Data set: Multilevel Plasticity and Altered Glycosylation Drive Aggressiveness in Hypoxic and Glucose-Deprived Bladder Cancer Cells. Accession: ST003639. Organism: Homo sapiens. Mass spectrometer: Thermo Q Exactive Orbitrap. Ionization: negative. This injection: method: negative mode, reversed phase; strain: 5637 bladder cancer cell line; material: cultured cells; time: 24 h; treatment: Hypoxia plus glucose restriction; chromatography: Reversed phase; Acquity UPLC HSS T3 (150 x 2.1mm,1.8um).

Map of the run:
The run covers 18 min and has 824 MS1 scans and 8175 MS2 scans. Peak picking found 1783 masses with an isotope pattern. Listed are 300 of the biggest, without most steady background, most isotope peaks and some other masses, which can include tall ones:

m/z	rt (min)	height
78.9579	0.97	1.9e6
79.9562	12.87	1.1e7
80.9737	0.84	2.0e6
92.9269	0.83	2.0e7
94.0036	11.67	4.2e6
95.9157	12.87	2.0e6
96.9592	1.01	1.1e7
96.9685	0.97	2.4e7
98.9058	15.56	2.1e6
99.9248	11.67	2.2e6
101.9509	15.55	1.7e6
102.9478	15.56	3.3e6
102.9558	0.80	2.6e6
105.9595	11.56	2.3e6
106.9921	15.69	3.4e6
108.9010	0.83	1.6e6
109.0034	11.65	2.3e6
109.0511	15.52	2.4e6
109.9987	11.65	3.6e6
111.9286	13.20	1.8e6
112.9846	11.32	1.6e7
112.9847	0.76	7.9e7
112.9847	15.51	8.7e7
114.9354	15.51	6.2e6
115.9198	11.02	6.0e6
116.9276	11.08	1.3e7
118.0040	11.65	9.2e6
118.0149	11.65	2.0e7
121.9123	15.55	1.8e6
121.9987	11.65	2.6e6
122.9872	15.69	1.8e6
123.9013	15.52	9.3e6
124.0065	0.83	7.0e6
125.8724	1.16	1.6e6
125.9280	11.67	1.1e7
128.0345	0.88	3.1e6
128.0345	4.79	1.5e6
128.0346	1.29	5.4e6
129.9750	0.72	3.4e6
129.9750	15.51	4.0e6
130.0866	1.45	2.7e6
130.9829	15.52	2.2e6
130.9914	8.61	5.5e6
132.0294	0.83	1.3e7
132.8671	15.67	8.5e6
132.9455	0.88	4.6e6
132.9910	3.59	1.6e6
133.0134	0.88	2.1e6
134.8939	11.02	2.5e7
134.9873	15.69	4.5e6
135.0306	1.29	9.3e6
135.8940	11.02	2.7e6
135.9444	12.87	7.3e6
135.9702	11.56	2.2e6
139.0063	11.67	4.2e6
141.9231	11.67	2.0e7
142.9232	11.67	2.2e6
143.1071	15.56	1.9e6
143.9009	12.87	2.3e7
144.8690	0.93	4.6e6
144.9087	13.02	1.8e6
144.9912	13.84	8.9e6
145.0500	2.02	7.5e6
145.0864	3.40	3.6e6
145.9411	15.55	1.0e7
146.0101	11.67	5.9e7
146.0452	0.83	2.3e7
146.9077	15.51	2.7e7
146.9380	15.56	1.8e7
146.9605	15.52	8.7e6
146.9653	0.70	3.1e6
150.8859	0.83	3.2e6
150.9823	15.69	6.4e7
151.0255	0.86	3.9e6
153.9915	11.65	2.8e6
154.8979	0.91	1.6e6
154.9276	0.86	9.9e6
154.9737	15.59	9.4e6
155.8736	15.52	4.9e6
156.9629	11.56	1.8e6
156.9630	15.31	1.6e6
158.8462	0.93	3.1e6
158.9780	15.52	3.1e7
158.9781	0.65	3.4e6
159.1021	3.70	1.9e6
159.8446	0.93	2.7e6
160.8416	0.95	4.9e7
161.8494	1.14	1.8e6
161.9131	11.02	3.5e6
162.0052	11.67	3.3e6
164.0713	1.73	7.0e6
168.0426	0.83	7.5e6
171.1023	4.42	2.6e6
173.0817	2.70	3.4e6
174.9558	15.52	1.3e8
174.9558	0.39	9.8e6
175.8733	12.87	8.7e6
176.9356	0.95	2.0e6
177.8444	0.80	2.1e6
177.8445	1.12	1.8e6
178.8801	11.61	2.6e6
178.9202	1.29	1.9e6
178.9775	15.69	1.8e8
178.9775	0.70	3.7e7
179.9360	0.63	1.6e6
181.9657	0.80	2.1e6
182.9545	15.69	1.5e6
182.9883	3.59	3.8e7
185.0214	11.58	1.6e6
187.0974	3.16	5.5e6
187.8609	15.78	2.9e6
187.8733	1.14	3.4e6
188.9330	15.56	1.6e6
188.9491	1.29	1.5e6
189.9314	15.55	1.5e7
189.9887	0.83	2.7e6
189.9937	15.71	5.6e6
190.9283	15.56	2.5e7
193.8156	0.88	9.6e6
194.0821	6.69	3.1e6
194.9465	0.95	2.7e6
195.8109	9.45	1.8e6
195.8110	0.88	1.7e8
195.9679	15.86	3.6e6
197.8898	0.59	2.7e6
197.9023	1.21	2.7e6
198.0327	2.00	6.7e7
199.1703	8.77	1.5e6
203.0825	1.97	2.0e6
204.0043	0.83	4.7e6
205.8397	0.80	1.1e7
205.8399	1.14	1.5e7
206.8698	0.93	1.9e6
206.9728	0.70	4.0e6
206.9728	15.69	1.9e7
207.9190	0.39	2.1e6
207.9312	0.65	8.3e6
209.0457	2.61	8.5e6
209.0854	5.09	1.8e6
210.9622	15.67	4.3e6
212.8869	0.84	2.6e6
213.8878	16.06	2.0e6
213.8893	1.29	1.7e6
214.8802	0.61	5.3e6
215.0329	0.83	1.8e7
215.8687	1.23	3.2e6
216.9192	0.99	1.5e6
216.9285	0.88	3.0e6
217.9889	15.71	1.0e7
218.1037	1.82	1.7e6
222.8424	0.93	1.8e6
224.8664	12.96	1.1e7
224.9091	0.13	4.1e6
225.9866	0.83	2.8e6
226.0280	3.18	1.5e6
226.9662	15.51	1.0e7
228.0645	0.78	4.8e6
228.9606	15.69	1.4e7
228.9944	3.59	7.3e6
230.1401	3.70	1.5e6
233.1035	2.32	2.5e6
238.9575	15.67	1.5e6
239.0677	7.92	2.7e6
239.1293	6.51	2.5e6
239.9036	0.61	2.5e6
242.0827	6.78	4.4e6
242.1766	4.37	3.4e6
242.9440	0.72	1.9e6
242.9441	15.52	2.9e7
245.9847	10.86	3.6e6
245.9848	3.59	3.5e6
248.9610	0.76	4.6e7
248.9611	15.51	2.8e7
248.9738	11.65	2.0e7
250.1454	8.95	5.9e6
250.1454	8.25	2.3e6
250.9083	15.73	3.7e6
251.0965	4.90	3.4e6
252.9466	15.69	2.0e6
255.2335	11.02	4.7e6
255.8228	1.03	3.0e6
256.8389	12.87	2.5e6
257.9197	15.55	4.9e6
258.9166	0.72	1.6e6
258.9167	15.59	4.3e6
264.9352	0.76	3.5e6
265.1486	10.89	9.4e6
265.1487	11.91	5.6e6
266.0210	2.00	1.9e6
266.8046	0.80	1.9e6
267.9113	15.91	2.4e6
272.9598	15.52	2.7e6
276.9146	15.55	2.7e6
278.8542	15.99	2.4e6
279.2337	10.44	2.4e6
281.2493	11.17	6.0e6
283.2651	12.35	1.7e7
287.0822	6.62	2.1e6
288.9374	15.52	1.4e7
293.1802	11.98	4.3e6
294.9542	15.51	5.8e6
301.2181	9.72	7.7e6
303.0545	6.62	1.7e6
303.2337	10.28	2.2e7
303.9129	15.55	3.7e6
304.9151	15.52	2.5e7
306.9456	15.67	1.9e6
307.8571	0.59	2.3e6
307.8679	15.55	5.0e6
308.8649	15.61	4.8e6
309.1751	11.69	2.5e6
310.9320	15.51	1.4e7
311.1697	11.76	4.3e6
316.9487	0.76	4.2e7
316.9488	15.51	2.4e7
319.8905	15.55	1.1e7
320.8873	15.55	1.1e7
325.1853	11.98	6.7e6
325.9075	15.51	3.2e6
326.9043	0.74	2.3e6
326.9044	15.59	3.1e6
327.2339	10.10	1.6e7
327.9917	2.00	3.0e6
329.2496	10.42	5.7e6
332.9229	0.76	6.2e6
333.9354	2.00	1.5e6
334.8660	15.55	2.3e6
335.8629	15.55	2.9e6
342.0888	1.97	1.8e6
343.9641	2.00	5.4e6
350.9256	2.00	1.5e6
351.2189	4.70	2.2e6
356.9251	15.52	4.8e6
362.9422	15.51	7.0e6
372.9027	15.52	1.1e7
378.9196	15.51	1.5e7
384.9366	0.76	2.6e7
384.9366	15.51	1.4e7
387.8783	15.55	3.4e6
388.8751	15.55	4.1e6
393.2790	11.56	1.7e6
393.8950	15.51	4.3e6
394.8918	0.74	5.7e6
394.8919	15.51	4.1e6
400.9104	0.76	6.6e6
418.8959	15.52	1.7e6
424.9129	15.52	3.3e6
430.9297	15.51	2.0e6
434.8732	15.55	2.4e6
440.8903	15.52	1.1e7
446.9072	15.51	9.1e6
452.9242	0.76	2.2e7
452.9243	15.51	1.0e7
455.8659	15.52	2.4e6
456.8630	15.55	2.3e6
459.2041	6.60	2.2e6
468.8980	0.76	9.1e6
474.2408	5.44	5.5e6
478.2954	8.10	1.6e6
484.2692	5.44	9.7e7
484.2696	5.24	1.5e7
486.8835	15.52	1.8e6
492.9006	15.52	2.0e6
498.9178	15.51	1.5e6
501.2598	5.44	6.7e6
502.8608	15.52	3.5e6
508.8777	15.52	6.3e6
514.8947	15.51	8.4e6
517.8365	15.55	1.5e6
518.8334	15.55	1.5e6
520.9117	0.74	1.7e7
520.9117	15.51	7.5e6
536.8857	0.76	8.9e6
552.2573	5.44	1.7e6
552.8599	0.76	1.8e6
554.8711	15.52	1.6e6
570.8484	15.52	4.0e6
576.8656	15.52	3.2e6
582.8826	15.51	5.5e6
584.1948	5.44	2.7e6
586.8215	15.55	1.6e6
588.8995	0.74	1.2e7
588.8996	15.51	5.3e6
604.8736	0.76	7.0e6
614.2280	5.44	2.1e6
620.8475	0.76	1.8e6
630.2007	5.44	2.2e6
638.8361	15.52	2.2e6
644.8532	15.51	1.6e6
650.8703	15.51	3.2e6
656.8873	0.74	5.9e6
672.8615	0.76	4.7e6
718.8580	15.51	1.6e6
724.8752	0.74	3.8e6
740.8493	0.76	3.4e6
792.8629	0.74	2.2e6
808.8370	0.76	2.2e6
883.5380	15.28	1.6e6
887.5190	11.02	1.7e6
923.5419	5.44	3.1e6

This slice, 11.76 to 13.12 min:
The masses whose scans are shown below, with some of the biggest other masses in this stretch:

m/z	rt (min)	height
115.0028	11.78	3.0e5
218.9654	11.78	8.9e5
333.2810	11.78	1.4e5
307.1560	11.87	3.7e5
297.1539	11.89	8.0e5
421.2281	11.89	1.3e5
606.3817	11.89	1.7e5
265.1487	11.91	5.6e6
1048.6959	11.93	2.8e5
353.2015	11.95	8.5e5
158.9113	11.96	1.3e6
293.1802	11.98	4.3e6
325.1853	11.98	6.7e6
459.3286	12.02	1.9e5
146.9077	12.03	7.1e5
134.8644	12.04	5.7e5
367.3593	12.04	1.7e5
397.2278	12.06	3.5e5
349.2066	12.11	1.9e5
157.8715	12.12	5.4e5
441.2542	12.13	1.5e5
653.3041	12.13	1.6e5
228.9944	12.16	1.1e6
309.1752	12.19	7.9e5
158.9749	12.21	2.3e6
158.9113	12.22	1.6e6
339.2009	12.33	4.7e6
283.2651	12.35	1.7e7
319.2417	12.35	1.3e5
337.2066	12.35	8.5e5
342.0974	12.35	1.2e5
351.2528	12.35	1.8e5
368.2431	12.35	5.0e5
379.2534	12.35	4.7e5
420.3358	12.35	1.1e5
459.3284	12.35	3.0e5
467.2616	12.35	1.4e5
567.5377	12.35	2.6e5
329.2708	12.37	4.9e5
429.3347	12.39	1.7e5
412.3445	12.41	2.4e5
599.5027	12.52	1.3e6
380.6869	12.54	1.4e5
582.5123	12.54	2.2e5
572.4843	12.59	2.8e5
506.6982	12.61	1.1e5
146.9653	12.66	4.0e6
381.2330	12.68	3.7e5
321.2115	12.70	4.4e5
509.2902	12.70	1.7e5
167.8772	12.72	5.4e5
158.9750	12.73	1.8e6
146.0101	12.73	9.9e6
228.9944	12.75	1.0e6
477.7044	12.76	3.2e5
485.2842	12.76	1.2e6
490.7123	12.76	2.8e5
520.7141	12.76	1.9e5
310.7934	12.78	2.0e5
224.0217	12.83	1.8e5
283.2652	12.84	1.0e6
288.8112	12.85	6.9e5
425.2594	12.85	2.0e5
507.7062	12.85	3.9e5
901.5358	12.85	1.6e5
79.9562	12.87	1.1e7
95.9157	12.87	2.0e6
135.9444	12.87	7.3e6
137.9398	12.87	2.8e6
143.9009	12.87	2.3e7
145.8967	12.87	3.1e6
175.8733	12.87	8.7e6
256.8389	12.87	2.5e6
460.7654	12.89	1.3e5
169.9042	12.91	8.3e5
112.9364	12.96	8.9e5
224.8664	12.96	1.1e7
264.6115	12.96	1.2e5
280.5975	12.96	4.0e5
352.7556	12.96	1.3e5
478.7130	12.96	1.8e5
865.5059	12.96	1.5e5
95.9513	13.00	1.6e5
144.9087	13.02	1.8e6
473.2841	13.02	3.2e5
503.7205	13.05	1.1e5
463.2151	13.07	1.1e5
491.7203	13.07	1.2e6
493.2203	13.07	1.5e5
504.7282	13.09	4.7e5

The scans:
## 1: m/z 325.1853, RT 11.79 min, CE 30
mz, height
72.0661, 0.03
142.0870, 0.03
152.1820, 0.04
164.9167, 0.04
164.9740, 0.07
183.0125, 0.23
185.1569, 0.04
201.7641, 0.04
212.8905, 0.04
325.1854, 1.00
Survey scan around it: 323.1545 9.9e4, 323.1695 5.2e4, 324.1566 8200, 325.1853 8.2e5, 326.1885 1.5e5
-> The ion is C18H29O3S-. This scan alone may not settle the call.

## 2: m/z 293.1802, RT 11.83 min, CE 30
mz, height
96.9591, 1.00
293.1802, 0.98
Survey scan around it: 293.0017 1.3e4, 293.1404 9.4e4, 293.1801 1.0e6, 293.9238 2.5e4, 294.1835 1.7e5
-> The ion is C14H29O4S-. This scan alone may not settle the call.

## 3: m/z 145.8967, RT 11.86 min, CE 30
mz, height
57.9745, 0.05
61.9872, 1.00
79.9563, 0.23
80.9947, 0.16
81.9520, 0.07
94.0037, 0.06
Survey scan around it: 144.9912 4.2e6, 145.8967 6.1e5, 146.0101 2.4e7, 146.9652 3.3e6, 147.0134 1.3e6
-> Reads as inorganic or metal-containing ion. The spectrum may be mixed.

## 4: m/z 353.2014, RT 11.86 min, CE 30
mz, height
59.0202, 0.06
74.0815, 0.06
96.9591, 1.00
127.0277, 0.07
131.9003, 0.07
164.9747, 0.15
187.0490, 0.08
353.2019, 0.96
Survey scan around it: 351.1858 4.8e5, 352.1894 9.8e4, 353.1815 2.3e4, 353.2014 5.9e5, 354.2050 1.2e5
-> The ion is C16H33O6S-. Another ion of the same compound would help confirm this.

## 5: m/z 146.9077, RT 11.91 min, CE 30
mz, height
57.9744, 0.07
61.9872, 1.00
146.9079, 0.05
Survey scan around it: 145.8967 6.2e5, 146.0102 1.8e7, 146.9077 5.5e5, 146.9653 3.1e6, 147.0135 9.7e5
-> Reads as inorganic or metal-containing ion. This scan alone may not settle the call. The spectrum may be mixed.

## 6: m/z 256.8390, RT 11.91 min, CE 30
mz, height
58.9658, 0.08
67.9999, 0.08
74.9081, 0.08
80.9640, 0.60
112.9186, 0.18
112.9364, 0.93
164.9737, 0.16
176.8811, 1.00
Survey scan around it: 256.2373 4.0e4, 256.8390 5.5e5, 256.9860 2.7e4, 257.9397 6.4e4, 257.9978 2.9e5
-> Reads as inorganic or metal-containing ion.

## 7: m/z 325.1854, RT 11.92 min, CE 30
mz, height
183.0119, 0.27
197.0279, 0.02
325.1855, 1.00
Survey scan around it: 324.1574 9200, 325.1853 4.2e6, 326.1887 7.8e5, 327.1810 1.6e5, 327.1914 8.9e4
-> Likely formula C18H30O3S ([M-H]-, ion C18H29O3S-). Class: Benzene and substituted derivatives. This scan alone may not settle the call.
Chance of each structure for C18H30O3S [M-H]-:
- 4-dodecan-3-ylbenzenesulfonic acid, CCCCCCCCCC(CC)c1ccc(S(=O)(=O)O)cc1 (0.16)
- 4-dodecan-6-ylbenzenesulfonic acid, CCCCCCC(CCCCC)c1ccc(S(=O)(=O)O)cc1 (0.11)
- 4-dodecan-2-ylbenzenesulfonic acid, CCCCCCCCCCC(C)c1ccc(S(=O)(=O)O)cc1 (0.06)
- Dodecylbenzenesulfonic acid, CCCCCCCCCCCCc1ccc(S(=O)(=O)O)cc1 (0.05)
- something else (0.62)
Peaks:
- 183.0119 C8H7O3S- (loss of C10H22)
- 197.0279 C9H9O3S- (loss of C9H20)
- 325.1855 C18H29O3S- (precursor)

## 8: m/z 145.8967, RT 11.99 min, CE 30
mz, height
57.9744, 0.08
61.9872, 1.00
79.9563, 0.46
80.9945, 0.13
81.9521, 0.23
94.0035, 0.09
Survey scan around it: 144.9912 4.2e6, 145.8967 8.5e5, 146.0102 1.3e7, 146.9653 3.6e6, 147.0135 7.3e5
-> Reads as inorganic or metal-containing ion. The spectrum may be mixed.

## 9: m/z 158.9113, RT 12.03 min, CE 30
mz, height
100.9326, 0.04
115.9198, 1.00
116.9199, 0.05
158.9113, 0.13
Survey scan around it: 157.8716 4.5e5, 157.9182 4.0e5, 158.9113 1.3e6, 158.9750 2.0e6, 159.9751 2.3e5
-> Reads as inorganic or metal-containing ion. The spectrum may be mixed.

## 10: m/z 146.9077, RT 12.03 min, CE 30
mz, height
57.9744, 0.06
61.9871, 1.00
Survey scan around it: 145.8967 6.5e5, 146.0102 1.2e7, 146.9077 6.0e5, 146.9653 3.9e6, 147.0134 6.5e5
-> Reads as inorganic or metal-containing ion. This scan alone may not settle the call. The spectrum may be mixed.

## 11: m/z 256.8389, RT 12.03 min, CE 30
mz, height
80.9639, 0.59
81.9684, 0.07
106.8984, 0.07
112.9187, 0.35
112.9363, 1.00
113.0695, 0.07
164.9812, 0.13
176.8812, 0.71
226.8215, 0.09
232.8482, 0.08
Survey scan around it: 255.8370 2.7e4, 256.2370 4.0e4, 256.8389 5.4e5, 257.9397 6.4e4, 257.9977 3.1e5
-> Reads as inorganic or metal-containing ion.

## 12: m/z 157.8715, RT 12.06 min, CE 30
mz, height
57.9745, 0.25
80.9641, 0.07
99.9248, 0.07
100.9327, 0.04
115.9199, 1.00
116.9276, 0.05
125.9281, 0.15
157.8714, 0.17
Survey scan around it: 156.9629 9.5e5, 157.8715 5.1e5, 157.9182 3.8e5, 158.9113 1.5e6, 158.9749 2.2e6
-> Reads as inorganic or metal-containing ion. The spectrum may be mixed.

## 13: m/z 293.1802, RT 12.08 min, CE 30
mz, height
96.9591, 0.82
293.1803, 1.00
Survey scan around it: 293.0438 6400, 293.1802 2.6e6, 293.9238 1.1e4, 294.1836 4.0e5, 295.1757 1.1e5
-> The ion is C14H29O4S-. This scan alone may not settle the call.

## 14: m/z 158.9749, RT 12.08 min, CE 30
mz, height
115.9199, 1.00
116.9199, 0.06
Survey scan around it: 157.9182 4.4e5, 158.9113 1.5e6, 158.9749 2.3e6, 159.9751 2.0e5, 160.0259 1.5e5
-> Reads as inorganic or metal-containing ion.

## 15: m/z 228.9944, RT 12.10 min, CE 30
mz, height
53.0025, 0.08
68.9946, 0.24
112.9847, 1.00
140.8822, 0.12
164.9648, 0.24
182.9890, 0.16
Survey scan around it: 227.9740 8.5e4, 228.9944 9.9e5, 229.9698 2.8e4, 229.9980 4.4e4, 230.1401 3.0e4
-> The ion is C4H3F6O4-. This scan alone may not settle the call.

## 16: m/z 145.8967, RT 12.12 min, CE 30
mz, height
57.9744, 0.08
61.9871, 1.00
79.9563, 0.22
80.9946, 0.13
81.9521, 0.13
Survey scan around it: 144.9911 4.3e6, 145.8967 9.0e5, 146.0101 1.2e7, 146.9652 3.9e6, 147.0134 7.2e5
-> Reads as inorganic or metal-containing ion. The spectrum may be mixed.

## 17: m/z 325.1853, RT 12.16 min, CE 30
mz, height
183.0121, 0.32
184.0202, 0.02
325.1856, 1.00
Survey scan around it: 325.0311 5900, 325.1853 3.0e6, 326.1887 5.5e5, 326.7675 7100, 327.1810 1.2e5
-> [M-H]- of C18H30O3S; a weak lead is Dodecylbenzenesulfonic acid, CCCCCCCCCCCCc1ccc(S(=O)(=O)O)cc1 or something close to it.
Peaks:
- 183.0121 C8H7O3S- (loss of C10H22)
- 325.1856 C18H29O3S- (precursor)

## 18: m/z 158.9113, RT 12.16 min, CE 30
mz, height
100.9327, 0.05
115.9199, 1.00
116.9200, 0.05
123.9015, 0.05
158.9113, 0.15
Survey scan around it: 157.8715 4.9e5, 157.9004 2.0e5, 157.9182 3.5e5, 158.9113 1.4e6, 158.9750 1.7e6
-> Reads as inorganic or metal-containing ion. The spectrum may be mixed.

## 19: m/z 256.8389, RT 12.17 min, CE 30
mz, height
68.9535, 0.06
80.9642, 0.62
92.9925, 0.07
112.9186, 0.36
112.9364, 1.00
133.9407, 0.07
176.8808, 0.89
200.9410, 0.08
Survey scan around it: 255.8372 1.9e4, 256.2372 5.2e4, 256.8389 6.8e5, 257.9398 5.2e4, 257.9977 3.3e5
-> Reads as inorganic or metal-containing ion.

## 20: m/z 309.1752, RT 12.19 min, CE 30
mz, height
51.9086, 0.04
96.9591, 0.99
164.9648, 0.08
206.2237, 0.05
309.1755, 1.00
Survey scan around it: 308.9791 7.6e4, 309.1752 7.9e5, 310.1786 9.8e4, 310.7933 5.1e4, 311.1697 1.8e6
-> Best ion formula, uncertain: C14H29O5S-. This scan alone may not settle the call.

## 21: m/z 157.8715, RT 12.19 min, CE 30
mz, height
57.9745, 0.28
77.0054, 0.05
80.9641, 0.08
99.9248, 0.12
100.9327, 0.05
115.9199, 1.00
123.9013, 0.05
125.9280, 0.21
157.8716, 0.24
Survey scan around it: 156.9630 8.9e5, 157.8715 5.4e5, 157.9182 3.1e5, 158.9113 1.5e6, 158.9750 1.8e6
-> Reads as inorganic or metal-containing ion. The spectrum may be mixed.

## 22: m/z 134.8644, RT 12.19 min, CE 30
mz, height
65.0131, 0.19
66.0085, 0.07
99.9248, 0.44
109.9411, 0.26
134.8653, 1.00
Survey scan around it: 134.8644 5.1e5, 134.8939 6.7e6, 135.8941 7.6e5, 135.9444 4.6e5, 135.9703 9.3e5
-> Reads as inorganic or metal-containing ion. The spectrum may be mixed.

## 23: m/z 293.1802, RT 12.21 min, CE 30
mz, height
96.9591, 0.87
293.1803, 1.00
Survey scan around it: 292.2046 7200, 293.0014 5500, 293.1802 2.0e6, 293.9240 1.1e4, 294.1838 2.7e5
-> The ion is C14H29O4S-. This scan alone may not settle the call.

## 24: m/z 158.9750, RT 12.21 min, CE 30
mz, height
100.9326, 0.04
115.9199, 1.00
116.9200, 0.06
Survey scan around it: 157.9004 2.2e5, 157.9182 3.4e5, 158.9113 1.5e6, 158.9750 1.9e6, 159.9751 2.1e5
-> Reads as inorganic or metal-containing ion. The spectrum may be mixed.

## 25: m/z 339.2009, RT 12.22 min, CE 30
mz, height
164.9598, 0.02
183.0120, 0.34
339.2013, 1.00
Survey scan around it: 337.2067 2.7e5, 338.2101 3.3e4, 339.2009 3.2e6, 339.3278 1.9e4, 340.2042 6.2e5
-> Best ion formula, uncertain: C19H31O3S-.
Chance of each structure for C19H32O3S [M-H]-:
- 4-tridecan-3-ylbenzenesulfonic acid, CCCCCCCCCCC(CC)c1ccc(S(=O)(=O)O)cc1 (0.10)
- something else (0.90)
Peaks:
- 183.0120 C8H7O3S- (loss of C11H24)
- 339.2013 C19H31O3S- (precursor)

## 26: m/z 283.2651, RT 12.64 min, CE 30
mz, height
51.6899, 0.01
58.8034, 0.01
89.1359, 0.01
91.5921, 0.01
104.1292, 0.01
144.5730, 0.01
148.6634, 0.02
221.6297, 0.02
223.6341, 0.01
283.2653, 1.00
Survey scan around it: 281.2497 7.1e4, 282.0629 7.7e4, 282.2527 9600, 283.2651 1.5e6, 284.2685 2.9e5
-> Best ion formula, uncertain: C18H35O2-. This scan alone may not settle the call.

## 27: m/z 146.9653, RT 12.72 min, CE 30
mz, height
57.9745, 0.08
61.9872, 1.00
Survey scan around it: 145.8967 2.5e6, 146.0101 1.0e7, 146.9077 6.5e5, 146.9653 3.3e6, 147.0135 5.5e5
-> Reads as inorganic or metal-containing ion.

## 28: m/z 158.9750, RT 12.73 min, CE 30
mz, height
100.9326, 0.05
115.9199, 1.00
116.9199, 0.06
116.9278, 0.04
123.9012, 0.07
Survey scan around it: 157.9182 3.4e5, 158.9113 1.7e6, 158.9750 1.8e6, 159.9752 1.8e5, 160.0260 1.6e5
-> Reads as inorganic or metal-containing ion. The spectrum may be mixed.

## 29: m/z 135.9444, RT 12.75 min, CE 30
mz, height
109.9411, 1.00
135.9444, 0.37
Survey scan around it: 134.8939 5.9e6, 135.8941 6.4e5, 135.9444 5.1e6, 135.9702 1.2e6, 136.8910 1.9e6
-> Reads as inorganic or metal-containing ion. This scan alone may not settle the call.

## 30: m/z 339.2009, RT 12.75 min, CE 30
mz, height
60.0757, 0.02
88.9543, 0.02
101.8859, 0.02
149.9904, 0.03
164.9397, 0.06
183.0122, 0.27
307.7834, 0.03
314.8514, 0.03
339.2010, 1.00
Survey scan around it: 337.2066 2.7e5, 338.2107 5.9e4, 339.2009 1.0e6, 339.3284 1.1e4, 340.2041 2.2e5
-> Likely formula C19H32O3S ([M-H]-, ion C19H31O3S-). This scan alone may not settle the call.
Peaks:
- 183.0122 C8H7O3S- (loss of C11H24)
- 339.2010 C19H31O3S- (precursor)

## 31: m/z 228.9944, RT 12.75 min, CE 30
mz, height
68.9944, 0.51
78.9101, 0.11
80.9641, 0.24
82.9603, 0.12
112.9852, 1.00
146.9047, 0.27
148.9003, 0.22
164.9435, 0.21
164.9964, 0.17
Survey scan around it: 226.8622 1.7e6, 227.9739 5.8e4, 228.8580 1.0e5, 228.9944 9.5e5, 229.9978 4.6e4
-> Reads as inorganic or metal-containing ion.

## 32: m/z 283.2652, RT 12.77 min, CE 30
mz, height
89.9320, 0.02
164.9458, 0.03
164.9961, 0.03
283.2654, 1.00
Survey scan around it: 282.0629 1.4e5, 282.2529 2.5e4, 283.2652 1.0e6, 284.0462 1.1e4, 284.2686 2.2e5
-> Best ion formula, uncertain: C18H35O2-. This scan alone may not settle the call.

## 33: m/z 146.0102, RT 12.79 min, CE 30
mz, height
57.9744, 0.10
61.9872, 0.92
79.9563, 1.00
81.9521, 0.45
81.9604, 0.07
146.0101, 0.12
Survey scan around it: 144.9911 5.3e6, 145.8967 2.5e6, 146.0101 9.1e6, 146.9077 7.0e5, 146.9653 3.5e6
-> Reads as inorganic or metal-containing ion.

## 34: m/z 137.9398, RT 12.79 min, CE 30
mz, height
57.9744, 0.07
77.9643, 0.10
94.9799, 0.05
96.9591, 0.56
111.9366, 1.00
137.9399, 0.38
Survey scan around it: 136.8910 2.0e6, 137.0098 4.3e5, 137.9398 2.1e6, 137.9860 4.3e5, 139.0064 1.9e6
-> Reads as inorganic or metal-containing ion.

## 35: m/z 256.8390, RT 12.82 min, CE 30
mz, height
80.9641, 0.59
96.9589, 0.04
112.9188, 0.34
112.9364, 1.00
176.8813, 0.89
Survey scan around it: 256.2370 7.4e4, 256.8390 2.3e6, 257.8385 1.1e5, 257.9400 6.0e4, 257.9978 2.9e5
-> Reads as inorganic or metal-containing ion.

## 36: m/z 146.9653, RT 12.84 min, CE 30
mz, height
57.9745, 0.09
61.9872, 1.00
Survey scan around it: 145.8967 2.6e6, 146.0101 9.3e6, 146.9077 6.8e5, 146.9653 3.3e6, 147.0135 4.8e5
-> Reads as inorganic or metal-containing ion.

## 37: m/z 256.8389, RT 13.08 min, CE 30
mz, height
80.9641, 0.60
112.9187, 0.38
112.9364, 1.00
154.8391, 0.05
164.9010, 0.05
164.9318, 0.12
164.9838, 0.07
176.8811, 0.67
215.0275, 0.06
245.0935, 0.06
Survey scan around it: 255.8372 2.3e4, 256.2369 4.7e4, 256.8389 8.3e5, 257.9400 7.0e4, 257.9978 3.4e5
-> Reads as inorganic or metal-containing ion.

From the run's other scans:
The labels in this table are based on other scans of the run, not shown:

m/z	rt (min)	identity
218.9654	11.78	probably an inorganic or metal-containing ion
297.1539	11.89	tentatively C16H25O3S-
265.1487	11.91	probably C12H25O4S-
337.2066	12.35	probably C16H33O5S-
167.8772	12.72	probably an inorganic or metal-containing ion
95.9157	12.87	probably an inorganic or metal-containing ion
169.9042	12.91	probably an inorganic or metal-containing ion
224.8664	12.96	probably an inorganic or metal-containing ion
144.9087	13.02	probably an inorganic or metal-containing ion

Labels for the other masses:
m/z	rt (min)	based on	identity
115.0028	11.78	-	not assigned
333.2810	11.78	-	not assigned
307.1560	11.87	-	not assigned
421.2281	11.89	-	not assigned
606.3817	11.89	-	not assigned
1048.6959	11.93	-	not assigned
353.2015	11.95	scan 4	probably C16H33O6S-
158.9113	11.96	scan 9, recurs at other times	probably an inorganic or metal-containing ion (perhaps background, or a peak's tail)
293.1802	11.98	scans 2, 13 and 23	probably C14H29O4S-
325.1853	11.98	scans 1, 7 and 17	tentatively Dodecylbenzenesulfonic acid or an isomer, C18H30O3S [M-H]-, usually a lab contaminant
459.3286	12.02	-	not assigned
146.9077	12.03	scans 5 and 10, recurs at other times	probably an inorganic or metal-containing ion (perhaps background, or a peak's tail)
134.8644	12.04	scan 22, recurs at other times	probably an inorganic or metal-containing ion (perhaps background, or a peak's tail)
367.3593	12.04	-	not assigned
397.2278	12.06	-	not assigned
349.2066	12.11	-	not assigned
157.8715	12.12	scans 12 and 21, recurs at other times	probably an inorganic or metal-containing ion (perhaps background, or a peak's tail)
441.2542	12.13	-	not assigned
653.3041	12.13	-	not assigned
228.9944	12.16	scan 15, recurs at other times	probably C4H3F6O4- (perhaps background, or a peak's tail)
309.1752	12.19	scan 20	tentatively C14H29O5S-
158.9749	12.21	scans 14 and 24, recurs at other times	probably an inorganic or metal-containing ion (perhaps background, or a peak's tail)
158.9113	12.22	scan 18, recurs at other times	probably an inorganic or metal-containing ion (perhaps background, or a peak's tail)
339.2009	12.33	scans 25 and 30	probably C19H32O3S [M-H]-
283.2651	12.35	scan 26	tentatively C18H35O2-, which with 319.2417, 351.2528 and 567.5377 fits [M-H]- of C18H36O2
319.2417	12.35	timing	probably [M+Cl]- of the molecule that gives 283.2651 (tentatively C18H36O2)
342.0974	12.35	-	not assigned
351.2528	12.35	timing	probably [M-H+HCOONa]- of the molecule that gives 283.2651 (tentatively C18H36O2)
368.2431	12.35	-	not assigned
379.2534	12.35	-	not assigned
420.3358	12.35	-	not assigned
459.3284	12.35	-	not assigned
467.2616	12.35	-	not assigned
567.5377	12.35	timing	probably [2M-H]- of the molecule that gives 283.2651 (tentatively C18H36O2)
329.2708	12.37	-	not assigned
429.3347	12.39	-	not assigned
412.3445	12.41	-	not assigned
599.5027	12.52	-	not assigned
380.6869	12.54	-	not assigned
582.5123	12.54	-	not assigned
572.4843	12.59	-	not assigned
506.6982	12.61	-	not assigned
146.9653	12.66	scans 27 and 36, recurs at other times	probably an inorganic or metal-containing ion (perhaps background, or a peak's tail)
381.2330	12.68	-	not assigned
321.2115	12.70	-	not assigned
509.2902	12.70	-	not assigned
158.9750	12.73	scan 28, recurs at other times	probably an inorganic or metal-containing ion (perhaps background, or a peak's tail)
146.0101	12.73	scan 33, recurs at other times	probably an inorganic or metal-containing ion (perhaps background, or a peak's tail)
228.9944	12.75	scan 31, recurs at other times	probably an inorganic or metal-containing ion (perhaps background, or a peak's tail)
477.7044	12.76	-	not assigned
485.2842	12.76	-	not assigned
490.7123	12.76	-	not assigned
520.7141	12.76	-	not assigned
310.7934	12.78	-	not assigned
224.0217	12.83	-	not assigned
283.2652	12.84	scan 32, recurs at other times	tentatively C18H35O2- (perhaps background, or a peak's tail)
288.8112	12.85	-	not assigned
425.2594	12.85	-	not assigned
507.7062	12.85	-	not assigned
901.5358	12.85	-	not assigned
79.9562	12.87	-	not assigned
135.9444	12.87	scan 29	probably an inorganic or metal-containing ion
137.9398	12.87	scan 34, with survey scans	probably an isotope peak of 135.9444
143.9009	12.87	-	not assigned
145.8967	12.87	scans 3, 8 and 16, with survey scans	probably an isotope peak of 143.9009
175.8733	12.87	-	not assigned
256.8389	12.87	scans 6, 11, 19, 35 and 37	probably an inorganic or metal-containing ion
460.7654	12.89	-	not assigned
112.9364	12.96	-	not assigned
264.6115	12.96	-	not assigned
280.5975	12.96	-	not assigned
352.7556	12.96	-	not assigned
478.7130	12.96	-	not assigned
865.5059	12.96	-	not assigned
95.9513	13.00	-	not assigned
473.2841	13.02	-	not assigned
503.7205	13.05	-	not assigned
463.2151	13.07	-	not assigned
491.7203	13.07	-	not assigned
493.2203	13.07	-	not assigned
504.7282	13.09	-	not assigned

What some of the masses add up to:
- At 12.35 min, 4 masses probably come from one molecule, C18H36O2: 283.2651 [M-H]-, 319.2417 [M+Cl]-, 351.2528 [M-H+HCOONa]- and 567.5377 [2M-H]-.